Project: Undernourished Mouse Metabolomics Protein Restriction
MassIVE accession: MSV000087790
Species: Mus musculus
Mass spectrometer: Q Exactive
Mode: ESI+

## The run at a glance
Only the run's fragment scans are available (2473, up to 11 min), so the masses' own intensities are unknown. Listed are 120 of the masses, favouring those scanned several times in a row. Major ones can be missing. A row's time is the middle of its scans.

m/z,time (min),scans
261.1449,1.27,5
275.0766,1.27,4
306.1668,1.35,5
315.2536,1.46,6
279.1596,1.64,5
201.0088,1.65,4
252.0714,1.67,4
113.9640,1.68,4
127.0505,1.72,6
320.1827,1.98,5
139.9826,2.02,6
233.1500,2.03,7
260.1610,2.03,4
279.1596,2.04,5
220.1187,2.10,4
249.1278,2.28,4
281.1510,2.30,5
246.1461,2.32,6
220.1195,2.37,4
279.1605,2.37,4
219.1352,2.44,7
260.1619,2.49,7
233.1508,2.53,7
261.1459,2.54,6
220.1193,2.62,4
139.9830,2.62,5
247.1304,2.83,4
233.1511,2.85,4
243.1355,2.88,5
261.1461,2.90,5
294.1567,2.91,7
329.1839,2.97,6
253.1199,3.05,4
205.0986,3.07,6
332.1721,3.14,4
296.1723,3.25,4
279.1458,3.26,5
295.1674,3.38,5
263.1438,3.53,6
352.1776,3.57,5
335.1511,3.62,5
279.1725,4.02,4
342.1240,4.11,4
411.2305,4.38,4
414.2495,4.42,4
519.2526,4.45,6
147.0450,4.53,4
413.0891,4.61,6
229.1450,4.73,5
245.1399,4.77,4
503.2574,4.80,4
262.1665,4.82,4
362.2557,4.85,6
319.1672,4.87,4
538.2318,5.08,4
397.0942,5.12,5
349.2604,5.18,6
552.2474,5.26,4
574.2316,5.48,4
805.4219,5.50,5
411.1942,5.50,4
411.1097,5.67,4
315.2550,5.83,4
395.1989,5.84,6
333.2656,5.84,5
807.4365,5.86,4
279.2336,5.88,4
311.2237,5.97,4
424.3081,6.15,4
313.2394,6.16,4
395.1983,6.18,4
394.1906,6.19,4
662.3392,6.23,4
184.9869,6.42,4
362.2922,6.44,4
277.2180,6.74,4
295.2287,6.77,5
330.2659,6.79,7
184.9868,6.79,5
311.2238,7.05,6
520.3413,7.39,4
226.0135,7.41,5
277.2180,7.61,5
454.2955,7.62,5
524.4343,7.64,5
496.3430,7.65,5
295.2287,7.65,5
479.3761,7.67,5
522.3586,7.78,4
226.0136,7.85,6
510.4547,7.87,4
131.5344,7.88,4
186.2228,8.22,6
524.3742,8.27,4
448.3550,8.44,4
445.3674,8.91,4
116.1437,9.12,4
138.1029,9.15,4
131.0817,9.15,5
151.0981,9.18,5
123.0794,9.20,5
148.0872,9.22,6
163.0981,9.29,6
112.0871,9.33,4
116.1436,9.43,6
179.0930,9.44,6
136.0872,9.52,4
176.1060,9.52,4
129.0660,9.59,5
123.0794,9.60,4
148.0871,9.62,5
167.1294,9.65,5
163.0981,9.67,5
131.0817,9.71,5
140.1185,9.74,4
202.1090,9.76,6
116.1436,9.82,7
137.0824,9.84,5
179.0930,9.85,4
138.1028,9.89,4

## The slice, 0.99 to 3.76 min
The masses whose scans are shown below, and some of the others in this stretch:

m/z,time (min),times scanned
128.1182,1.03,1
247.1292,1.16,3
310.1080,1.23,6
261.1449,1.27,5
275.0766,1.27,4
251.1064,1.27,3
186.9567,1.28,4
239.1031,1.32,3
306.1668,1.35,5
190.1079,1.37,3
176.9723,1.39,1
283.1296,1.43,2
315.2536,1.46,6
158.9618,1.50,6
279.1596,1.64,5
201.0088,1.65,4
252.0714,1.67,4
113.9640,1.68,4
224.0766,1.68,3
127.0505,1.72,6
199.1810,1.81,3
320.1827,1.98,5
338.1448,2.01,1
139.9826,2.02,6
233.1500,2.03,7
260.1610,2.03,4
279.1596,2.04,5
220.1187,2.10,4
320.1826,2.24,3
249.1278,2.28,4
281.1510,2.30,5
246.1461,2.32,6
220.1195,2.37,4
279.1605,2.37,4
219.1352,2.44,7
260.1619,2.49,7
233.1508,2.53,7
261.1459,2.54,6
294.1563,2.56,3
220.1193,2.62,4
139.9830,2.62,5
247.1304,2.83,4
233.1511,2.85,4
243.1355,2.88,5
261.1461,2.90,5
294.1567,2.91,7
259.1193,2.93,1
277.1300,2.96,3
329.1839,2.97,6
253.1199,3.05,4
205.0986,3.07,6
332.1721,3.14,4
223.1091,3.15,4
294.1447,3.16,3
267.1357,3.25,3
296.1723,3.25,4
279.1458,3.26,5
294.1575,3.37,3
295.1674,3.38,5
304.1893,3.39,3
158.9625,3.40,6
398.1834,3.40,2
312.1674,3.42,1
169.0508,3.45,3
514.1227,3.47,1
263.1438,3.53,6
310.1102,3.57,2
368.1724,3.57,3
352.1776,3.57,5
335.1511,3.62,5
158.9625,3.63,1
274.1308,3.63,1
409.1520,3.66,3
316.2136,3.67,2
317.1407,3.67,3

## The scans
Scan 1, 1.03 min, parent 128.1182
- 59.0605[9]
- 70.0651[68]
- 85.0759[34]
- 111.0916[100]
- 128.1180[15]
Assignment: Precursor loses NH3 to 111.0916. Low-mass fragments fit 111.0916 C6H11N2+, 85.0759 C4H9N2+, 70.0651 C4H8N+, 59.0605 C2H7N2+. Commonly read as 70.0651 (proline immonium), though other structures fit. No formula scored well. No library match.

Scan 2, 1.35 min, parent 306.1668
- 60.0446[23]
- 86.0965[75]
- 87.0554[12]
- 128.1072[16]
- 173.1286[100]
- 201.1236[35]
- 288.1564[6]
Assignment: Ion C12H24N3O6+, likely [M+H]+ of C12H23N3O6; structure open. Estimated probability 1.00. Likely class: Polypeptides.
Candidates for C12H23N3O6 [M+H]+, with the chance of each: Ser-Leu-Ser, CC(C)CC(NC(=O)C(N)CO)C(=O)NC(CO)C(=O)O (16%); Ser-Ile-Ser, CCC(C)C(NC(=O)C(N)CO)C(=O)NC(CO)C(=O)O (4%); something else (80%)
Peak formulas, by exact mass: 60.0446 = C2H6NO+; 86.0965 = C5H12N+; 87.0554 = C3H7N2O+; 128.1072 = C7H14NO+; 173.1286 = C8H17N2O2+; 201.1236 = C9H17N2O3+; 288.1564 = C12H22N3O5+

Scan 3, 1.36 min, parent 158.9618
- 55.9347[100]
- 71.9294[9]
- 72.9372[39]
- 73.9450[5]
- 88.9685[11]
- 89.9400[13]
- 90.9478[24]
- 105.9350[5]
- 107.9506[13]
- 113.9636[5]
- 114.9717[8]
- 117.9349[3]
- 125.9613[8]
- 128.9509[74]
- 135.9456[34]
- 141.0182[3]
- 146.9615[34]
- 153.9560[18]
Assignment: Reads as salt cluster ion. Estimated probability 0.80.

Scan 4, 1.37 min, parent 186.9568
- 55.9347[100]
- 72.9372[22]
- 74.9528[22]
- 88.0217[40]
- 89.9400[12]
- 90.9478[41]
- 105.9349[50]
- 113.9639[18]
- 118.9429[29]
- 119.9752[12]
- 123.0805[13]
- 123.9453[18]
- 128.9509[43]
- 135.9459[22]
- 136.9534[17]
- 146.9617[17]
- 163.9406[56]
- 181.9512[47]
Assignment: Reads as inorganic or metal-containing ion. Estimated probability 0.80.

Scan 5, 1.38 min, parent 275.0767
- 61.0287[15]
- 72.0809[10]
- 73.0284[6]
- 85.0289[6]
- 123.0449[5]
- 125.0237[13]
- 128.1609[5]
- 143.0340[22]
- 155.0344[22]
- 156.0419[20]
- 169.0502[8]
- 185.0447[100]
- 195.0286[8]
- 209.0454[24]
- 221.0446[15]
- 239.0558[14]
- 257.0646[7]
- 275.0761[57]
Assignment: Ion C10H12N4NaO4+, likely [M+Na]+ of C10H12N4O4; structure open. This scan alone may not settle the call. Estimated probability 0.77.
Candidates for C10H12N4O4 [M+Na]+, with the chance of each: Deoxyinosine, O=c1[nH]cnc2c1ncn2C1CC(O)C(CO)O1 (31%); something else (69%)
Peak formulas, by exact mass: 61.0287 = C2H5O2+; 72.0809 = C4H10N+; 73.0284 = C3H5O2+; 85.0289 = C4H5O2+; 123.0449 = C7H7O2+; 125.0237 = C6H5O3+; 143.0340 = C5H4N4Na+; 185.0447 = C7H6N4NaO+; 275.0761 = C10H12N4NaO4+ (precursor)

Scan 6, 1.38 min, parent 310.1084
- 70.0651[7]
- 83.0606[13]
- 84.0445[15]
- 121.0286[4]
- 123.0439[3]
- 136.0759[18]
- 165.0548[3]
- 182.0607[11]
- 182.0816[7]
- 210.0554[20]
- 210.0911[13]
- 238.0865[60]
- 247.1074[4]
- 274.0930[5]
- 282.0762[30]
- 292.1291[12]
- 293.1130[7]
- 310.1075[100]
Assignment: Ion formula probably C18H16NO4+. This scan alone may not settle the call. Estimated probability 0.55.
Peak formulas, by exact mass: 70.0651 = C4H8N+; 84.0445 = C4H6NO+; 121.0286 = C7H5O2+; 123.0439 = C7H7O2+; 136.0759 = C8H10NO+; 165.0548 = C9H9O3+; 182.0607 = C12H8NO+; 210.0554 = C13H8NO2+; 238.0865 = C15H12NO2+; 310.1075 = C18H16NO4+ (precursor)

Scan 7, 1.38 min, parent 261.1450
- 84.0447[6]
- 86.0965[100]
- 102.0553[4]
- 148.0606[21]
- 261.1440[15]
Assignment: [M+H]+ of C11H20N2O5; probably Leu-Glu, CC(C)CC(N)C(=O)NC(CCC(=O)O)C(=O)O or a near isomer. Estimated probability 0.88. Likely class: Carboxylic acids and derivatives.
Peak formulas, by exact mass: 84.0447 = C4H6NO+; 86.0965 = C5H12N+; 148.0606 = C5H10NO4+; 261.1440 = C11H21N2O5+ (precursor)

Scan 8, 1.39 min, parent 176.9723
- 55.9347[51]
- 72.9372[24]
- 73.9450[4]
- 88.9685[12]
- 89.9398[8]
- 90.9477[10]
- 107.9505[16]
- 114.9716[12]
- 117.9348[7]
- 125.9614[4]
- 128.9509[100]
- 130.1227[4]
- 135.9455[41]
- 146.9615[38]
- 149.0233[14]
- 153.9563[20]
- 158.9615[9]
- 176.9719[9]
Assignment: Reads as inorganic or metal-containing ion. Estimated probability 0.80.

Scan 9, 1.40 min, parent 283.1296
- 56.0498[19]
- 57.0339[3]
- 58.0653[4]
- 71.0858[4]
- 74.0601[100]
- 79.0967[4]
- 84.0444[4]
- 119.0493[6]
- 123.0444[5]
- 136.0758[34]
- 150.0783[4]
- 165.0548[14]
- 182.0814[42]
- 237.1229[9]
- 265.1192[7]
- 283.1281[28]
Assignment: [M+H]+ of C13H18N2O5; probably Thr-Tyr, CC(O)C(N)C(=O)NC(Cc1ccc(O)cc1)C(=O)O or a near isomer. Estimated probability 0.76.
Peak formulas, by exact mass: 56.0498 = C3H6N+; 74.0601 = C3H8NO+; 119.0493 = C8H7O+; 123.0444 = C7H7O2+; 136.0758 = C8H10NO+; 165.0548 = C9H9O3+; 182.0814 = C9H12NO3+; 265.1192 = C13H17N2O4+; 283.1281 = C13H19N2O5+ (precursor)

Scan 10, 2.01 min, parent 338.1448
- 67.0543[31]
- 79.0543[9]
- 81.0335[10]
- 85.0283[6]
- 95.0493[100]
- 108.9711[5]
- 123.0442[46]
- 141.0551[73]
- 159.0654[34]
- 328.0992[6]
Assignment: Ion C13H24NO9+, likely [M+NH4]+ of C13H20O9; structure open. Estimated probability 0.99.
Peak formulas, by exact mass: 67.0543 = C5H7+; 79.0543 = C6H7+; 81.0335 = C5H5O+; 85.0283 = C4H5O2+; 95.0493 = C6H7O+; 123.0442 = C7H7O2+; 141.0551 = C7H9O3+; 159.0654 = C7H11O4+

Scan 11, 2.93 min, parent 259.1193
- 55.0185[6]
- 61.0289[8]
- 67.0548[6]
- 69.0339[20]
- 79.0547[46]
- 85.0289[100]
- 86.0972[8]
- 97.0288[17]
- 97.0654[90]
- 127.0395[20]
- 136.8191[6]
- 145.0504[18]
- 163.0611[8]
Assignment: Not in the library, but it fragments like 4,4-dimethyl-3-[(2S,3R,4S,5S,6R)-3,4,5-trihydroxy-6-(hydroxymethyl)oxan-2-yl]oxyoxolan-2-one (CC1(C)COC(=O)C1OC1OC(CO)C(O)C(O)C1O) offset by -34.0055 = -H2O2. That gives C12H18O6 ([M+H]+). The formula is firmer than the structure.
Peak formulas, by exact mass: 61.0289 = C2H5O2+; 67.0548 = C5H7+; 69.0339 = C4H5O+; 79.0547 = C6H7+; 85.0289 = C4H5O2+; 97.0288 = C5H5O2+; 97.0654 = C6H9O+; 127.0395 = C6H7O3+; 145.0504 = C6H9O4+

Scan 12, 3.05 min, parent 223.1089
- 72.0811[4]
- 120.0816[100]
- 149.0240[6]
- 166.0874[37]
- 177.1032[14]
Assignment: Composition C11H15N2O3+; not identified further. Estimated probability 1.00. Likely class: Carboxylic acids and derivatives.
Peak formulas, by exact mass: 120.0816 = C8H10N+; 149.0240 = C8H5O3+; 166.0874 = C9H12NO2+; 177.1032 = C10H13N2O+

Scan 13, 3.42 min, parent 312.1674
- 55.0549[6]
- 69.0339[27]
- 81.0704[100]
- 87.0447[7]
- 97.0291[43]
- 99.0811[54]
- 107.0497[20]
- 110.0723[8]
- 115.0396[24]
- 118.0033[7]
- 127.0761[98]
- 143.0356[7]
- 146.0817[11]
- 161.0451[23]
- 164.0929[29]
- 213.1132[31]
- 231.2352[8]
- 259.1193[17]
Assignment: Tentative formulas, best first: C12H26NO8+, score 0.90. If right, neutral C12H22O8, [M+NH4]+. Under C12H26NO8+: peaks explained: 259.1193 C12H19O6+, 213.1132 C11H17O4+, 164.0929 C6H14NO4+, 161.0451 C6H9O5+, 143.0356 C6H7O4+, 127.0761 C7H11O2+, 115.0396 C5H7O3+, 107.0497 C7H7O+, 99.0811 C6H11O+, 97.0291 C5H5O2+, 87.0447 C4H7O2+, 81.0704 C6H9+, 69.0339 C4H5O+, 55.0549 C4H7+. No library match.

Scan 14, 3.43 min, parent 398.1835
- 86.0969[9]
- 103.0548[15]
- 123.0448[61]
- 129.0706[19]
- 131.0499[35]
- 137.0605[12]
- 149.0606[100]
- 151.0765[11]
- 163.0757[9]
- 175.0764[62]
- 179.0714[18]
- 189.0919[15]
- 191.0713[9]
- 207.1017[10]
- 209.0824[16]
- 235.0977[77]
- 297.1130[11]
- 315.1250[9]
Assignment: Ion C19H28NO8+, likely [M+NH4]+ of C19H24O8; structure open. Estimated probability 0.98.
Peak formulas, by exact mass: 103.0548 = C8H7+; 123.0448 = C7H7O2+; 129.0706 = C10H9+; 131.0499 = C9H7O+; 137.0605 = C8H9O2+; 149.0606 = C9H9O2+; 151.0765 = C9H11O2+; 163.0757 = C10H11O2+; 175.0764 = C11H11O2+; 179.0714 = C10H11O3+; 189.0919 = C12H13O2+; 191.0713 = C11H11O3+; 207.1017 = C12H15O3+; 209.0824 = C11H13O4+; 235.0977 = C13H15O4+; 297.1130 = C18H17O4+; 315.1250 = C18H19O5+

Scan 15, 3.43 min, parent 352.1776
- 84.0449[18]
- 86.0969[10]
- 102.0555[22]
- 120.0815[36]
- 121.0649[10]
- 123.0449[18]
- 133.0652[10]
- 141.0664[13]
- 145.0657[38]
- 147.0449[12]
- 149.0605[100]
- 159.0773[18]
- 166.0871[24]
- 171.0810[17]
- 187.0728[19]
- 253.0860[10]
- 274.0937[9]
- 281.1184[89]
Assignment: Composition C18H26NO6+; not identified further. Estimated probability 0.98.
Peak formulas, by exact mass: 121.0649 = C8H9O+; 123.0449 = C7H7O2+; 133.0652 = C9H9O+; 145.0657 = C10H9O+; 147.0449 = C9H7O2+; 149.0605 = C9H9O2+; 166.0871 = C9H12NO2+; 171.0810 = C12H11O+; 281.1184 = C18H17O3+

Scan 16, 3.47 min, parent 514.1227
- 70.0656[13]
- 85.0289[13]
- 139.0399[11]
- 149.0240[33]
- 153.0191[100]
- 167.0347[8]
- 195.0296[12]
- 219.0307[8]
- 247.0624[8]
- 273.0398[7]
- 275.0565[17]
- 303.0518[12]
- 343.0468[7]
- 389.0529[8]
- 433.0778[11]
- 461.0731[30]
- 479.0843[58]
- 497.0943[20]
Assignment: Composition C21H24NO14+; not identified further. Estimated probability 0.99.
Peak formulas, by exact mass: 85.0289 = C4H5O2+; 139.0399 = C7H7O3+; 149.0240 = C8H5O3+; 153.0191 = C7H5O4+; 167.0347 = C8H7O4+; 195.0296 = C9H7O5+; 219.0307 = C11H7O5+; 247.0624 = C13H11O5+; 273.0398 = C14H9O6+; 275.0565 = C14H11O6+; 303.0518 = C15H11O7+; 389.0529 = C18H13O10+; 433.0778 = C20H17O11+; 461.0731 = C21H17O12+; 479.0843 = C21H19O13+; 497.0943 = C21H21O14+

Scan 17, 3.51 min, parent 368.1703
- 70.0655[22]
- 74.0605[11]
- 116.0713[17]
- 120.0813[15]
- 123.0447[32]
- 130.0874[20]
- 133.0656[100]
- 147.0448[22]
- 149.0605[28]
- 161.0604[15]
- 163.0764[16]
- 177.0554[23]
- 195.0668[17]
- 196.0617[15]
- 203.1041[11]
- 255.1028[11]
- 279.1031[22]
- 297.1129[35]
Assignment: Low-mass fragments fit 130.0874 C6H12NO2+, 123.0447 C7H7O2+, 120.0813 C8H10N+, 116.0713 C5H10NO2+, 74.0605 C3H8NO+, 70.0655 C4H8N+. Commonly read as 120.0813 (phenylalanine immonium), 70.0655 (proline immonium), though other structures fit. No formula scored well. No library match.

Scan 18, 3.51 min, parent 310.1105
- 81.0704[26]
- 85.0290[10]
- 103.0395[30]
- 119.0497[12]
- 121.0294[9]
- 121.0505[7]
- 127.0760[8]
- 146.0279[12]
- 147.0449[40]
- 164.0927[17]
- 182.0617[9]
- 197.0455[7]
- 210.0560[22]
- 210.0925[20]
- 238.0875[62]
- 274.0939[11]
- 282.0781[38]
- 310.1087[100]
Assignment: Ion formula probably C18H16NO4+. This scan alone may not settle the call. Estimated probability 0.68.
Peak formulas, by exact mass: 81.0704 = C6H9+; 85.0290 = C4H5O2+; 103.0395 = C4H7O3+; 119.0497 = C8H7O+; 121.0294 = C7H5O2+; 121.0505 = C4H9O4+; 147.0449 = C9H7O2+; 182.0617 = C12H8NO+; 210.0560 = C13H8NO2+; 210.0925 = C14H12NO+; 238.0875 = C15H12NO2+; 282.0781 = C16H12NO4+; 310.1087 = C18H16NO4+ (precursor)

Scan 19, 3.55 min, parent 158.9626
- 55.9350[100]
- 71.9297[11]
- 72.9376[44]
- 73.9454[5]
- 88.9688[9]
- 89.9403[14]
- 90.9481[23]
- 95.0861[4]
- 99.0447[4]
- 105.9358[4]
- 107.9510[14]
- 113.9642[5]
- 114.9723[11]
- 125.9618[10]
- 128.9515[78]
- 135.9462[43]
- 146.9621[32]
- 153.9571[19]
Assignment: Reads as salt cluster ion. Estimated probability 0.80.

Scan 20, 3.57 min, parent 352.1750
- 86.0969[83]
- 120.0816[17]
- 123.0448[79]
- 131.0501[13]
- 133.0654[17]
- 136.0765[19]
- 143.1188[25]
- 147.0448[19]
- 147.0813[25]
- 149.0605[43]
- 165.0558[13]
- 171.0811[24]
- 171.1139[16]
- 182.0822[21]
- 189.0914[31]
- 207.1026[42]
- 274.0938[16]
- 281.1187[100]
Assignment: Ion formula probably C16H27NNaO6+. This ion alone may not settle the call. Estimated probability 0.71.
Peak formulas, by exact mass: 86.0969 = C5H12N+; 120.0816 = C8H10N+; 123.0448 = C7H7O2+; 131.0501 = C9H7O+; 133.0654 = C9H9O+; 136.0765 = C8H10NO+; 147.0448 = C9H7O2+; 147.0813 = C10H11O+; 149.0605 = C9H9O2+; 165.0558 = C9H9O3+; 171.0811 = C12H11O+; 182.0822 = C9H12NO3+; 189.0914 = C12H13O2+; 207.1026 = C12H15O3+

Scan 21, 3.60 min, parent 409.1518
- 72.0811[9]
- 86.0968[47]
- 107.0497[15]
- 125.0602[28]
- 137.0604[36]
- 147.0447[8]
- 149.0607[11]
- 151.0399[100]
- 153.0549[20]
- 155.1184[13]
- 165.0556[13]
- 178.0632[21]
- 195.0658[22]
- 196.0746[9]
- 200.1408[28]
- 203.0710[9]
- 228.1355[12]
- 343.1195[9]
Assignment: Low-mass fragments fit 155.1184 C8H15N2O+, 125.0602 C7H9O2+, 107.0497 C7H7O+, 86.0968 C5H12N+, 72.0811 C4H10N+. Commonly read as 86.0968 (leucine or isoleucine immonium), though other structures fit. No formula scored well. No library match.

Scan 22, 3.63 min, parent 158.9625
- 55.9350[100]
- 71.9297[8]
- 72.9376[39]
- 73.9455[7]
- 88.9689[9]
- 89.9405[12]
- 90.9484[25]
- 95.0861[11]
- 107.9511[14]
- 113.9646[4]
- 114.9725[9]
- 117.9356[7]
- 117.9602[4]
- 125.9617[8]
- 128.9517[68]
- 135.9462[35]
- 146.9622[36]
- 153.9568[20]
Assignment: Reads as salt cluster ion. Estimated probability 0.80.

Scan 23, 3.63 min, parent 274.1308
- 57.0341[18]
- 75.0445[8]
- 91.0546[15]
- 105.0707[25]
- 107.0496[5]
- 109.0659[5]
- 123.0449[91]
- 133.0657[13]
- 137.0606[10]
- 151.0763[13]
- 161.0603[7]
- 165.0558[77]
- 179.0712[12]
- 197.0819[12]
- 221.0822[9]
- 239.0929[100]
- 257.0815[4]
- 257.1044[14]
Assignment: Ion C12H20NO6+, likely [M+NH4]+ of C12H16O6; structure open. Estimated probability 0.98.
Peak formulas, by exact mass: 57.0341 = C3H5O+; 75.0445 = C3H7O2+; 91.0546 = C7H7+; 105.0707 = C8H9+; 107.0496 = C7H7O+; 109.0659 = C7H9O+; 123.0449 = C7H7O2+; 133.0657 = C9H9O+; 137.0606 = C8H9O2+; 151.0763 = C9H11O2+; 161.0603 = C10H9O2+; 165.0558 = C9H9O3+; 179.0712 = C10H11O3+; 197.0819 = C10H13O4+; 221.0822 = C12H13O4+; 239.0929 = C12H15O5+; 257.1044 = C12H17O6+

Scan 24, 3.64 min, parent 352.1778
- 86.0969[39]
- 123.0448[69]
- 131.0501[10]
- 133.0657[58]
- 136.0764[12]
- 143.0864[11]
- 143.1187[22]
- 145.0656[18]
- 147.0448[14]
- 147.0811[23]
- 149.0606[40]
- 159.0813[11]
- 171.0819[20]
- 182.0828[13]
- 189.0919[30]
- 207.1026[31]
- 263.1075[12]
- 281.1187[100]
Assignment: Ion formula probably C18H26NO6+. This scan alone may not settle the call. Estimated probability 0.83.
Peak formulas, by exact mass: 123.0448 = C7H7O2+; 131.0501 = C9H7O+; 133.0657 = C9H9O+; 143.0864 = C11H11+; 145.0656 = C10H9O+; 147.0448 = C9H7O2+; 147.0811 = C10H11O+; 149.0606 = C9H9O2+; 159.0813 = C11H11O+; 171.0819 = C12H11O+; 182.0828 = C9H12NO3+; 189.0919 = C12H13O2+; 207.1026 = C12H15O3+; 263.1075 = C18H15O2+; 281.1187 = C18H17O3+

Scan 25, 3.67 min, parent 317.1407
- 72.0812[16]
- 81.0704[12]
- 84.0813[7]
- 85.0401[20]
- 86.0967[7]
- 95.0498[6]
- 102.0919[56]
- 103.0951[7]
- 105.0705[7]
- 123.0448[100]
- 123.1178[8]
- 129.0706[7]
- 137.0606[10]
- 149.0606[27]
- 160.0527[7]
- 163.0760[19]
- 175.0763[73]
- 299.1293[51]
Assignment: Ion formula probably C18H21O5+. Estimated probability 0.69.
Candidates for C18H20O5 [M+H]+, with the chance of each: Oc1cc(O)cc(CC2COCC2Cc2cc(O)cc(O)c2)c1 (in silico) (12%); something else (88%)
Peak formulas, by exact mass: 81.0704 = C6H9+; 95.0498 = C6H7O+; 105.0705 = C8H9+; 123.0448 = C7H7O2+; 123.1178 = C9H15+; 129.0706 = C10H9+; 137.0606 = C8H9O2+; 149.0606 = C9H9O2+; 163.0760 = C10H11O2+; 175.0763 = C11H11O2+; 299.1293 = C18H19O4+

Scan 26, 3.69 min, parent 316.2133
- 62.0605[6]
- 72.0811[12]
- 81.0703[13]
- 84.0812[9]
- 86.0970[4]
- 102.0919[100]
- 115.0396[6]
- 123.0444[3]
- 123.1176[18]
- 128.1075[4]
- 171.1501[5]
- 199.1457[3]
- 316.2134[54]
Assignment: Ion C16H30NO5+, likely [M+H]+ of C16H29NO5; structure open. Estimated probability 0.88.
Candidates for C16H29NO5 [M+H]+, with the chance of each: COC(=O)CCC(=O)OCCN1C(C)(C)CC(O)CC1(C)C (11%); CC1(C)CC(OC(=O)CCCC(=O)O)CC(C)(C)N1CCO (in silico) (3%); COC(=O)CCC(=O)OC1CC(C)(C)N(CCO)C(C)(C)C1 (in silico) (3%); something else (83%)
Peak formulas, by exact mass: 62.0605 = C2H8NO+; 72.0811 = C4H10N+; 81.0703 = C6H9+; 84.0812 = C5H10N+; 102.0919 = C5H12NO+; 115.0396 = C5H7O3+; 123.1176 = C9H15+; 316.2134 = C16H30NO5+ (precursor)

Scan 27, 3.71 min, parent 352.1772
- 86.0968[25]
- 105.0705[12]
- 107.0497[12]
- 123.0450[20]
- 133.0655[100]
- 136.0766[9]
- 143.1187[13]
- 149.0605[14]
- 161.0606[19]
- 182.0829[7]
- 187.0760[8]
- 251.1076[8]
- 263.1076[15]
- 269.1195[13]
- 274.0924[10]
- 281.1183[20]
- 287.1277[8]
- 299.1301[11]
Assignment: Ion formula probably C18H26NO6+. Estimated probability 0.89.
Peak formulas, by exact mass: 105.0705 = C8H9+; 107.0497 = C7H7O+; 123.0450 = C7H7O2+; 133.0655 = C9H9O+; 149.0605 = C9H9O2+; 161.0606 = C10H9O2+; 182.0829 = C9H12NO3+; 187.0760 = C12H11O2+; 251.1076 = C17H15O2+; 263.1076 = C18H15O2+; 269.1195 = C17H17O3+; 281.1183 = C18H17O3+; 299.1301 = C18H19O4+

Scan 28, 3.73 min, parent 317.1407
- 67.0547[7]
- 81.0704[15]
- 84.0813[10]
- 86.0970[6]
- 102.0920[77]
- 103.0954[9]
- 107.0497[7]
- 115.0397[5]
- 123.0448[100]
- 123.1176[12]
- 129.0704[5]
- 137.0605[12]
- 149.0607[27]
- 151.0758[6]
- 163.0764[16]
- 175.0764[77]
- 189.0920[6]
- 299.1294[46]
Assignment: Precursor loses H2O to 299.1294. Low-mass fragments fit 129.0704 C10H9+, 123.1176 C9H15+, 123.0448 C7H7O2+, 115.0397 C5H7O3+, 107.0497 C7H7O+, 102.0920 C5H12NO+, 86.0970 C5H12N+, 84.0813 C5H10N+, 81.0704 C6H9+, 67.0547 C5H7+. No formula scored well. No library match.

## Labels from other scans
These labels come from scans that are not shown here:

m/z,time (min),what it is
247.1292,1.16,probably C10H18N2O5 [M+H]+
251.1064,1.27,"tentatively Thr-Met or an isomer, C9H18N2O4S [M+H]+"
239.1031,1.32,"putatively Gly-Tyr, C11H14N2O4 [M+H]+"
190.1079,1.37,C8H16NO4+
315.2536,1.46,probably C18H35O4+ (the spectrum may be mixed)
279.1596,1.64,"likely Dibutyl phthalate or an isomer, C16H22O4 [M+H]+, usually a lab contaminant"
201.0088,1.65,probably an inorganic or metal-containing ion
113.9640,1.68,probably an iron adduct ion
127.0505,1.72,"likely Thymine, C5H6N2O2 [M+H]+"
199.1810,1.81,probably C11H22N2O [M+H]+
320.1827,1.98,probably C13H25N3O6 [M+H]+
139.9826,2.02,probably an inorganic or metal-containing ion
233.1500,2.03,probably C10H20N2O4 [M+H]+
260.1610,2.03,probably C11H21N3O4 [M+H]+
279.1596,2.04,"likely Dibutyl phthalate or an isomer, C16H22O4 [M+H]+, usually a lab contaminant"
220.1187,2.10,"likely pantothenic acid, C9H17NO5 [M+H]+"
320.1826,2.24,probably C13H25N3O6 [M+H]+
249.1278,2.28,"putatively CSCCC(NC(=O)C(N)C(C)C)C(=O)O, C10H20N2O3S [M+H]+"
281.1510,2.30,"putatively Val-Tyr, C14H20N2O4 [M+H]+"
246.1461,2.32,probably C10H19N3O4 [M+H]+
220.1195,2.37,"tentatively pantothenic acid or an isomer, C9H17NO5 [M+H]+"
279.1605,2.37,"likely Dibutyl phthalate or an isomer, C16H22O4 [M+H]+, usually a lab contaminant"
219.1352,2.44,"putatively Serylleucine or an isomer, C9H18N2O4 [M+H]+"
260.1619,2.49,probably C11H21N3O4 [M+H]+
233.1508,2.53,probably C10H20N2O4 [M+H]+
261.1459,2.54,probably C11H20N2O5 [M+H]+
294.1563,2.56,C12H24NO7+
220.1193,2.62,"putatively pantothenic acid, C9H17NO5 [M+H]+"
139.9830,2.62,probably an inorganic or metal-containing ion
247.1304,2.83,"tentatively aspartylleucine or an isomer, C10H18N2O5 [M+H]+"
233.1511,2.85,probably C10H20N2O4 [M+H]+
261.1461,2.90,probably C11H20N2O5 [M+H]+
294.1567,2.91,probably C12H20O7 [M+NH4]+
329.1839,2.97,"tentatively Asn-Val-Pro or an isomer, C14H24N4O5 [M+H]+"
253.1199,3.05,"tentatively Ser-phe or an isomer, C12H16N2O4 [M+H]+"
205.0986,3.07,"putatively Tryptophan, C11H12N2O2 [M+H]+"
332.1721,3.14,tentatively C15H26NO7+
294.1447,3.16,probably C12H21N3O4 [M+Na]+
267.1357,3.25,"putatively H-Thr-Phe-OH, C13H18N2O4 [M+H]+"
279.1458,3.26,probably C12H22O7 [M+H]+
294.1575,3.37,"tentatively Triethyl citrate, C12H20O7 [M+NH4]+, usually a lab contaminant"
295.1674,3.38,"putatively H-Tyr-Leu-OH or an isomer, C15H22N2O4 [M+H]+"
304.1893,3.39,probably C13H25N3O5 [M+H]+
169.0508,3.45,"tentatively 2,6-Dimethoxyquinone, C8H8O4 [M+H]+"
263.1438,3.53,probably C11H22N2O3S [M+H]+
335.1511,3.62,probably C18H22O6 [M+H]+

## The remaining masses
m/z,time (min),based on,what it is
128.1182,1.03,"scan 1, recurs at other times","no label (perhaps background, or a peak's tail)"
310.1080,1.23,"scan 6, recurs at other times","tentatively C18H16NO4+ (perhaps background, or a peak's tail)"
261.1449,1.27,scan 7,"likely Leu-Glu or an isomer, C11H20N2O5 [M+H]+"
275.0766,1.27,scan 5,probably C10H12N4O4 [M+Na]+
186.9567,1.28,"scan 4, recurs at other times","probably an inorganic or metal-containing ion (perhaps background, or a peak's tail)"
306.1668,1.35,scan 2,probably C12H23N3O6 [M+H]+
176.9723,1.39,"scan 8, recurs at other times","probably an inorganic or metal-containing ion (perhaps background, or a peak's tail)"
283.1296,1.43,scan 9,"likely Thr-Tyr or an isomer, C13H18N2O5 [M+H]+"
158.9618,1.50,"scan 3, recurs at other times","probably a salt cluster ion (perhaps background, or a peak's tail)"
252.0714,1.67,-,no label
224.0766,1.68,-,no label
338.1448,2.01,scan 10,probably C13H20O9 [M+NH4]+
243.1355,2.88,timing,probably [M+H-H2O]+ of the molecule that gives 261.1461 (C11H20N2O5)
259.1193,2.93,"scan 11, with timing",probably [M+H-H2O]+ of the molecule that gives 294.1567 (C12H20O7)
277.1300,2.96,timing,probably [M+H]+ of the molecule that gives 294.1567 (C12H20O7)
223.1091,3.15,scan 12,C11H15N2O3+
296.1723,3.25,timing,probably [M+NH4]+ of the molecule that gives 279.1458 (C12H22O7)
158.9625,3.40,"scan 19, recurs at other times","probably a salt cluster ion (perhaps background, or a peak's tail)"
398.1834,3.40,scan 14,probably C19H24O8 [M+NH4]+
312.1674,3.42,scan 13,no label
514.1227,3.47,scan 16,C21H24NO14+
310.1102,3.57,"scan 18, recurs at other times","tentatively C18H16NO4+ (perhaps background, or a peak's tail)"
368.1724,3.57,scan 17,no label
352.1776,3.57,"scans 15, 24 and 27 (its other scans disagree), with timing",probably [M+NH4]+ of the molecule that gives 335.1511 (C18H22O6)
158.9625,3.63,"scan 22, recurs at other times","probably a salt cluster ion (perhaps background, or a peak's tail)"
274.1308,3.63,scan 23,probably C12H16O6 [M+NH4]+
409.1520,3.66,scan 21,no label
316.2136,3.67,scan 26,probably C16H29NO5 [M+H]+
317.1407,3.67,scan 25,tentatively C18H21O5+

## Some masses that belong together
- At 2.90 min, 2 masses probably come from one molecule, C11H20N2O5: 261.1461 [M+H]+ and 243.1355 [M+H-H2O]+.
- At 2.91 min, 3 masses probably come from one molecule, C12H20O7: 294.1567 [M+NH4]+, 277.1300 [M+H]+ and 259.1193 [M+H-H2O]+.
- At 3.26 min, 2 masses probably come from one molecule, C12H22O7: 279.1458 [M+H]+ and 296.1723 [M+NH4]+.
- At 3.62 min, 2 masses probably come from one molecule, C18H22O6: 335.1511 [M+H]+ and 352.1776 [M+NH4]+.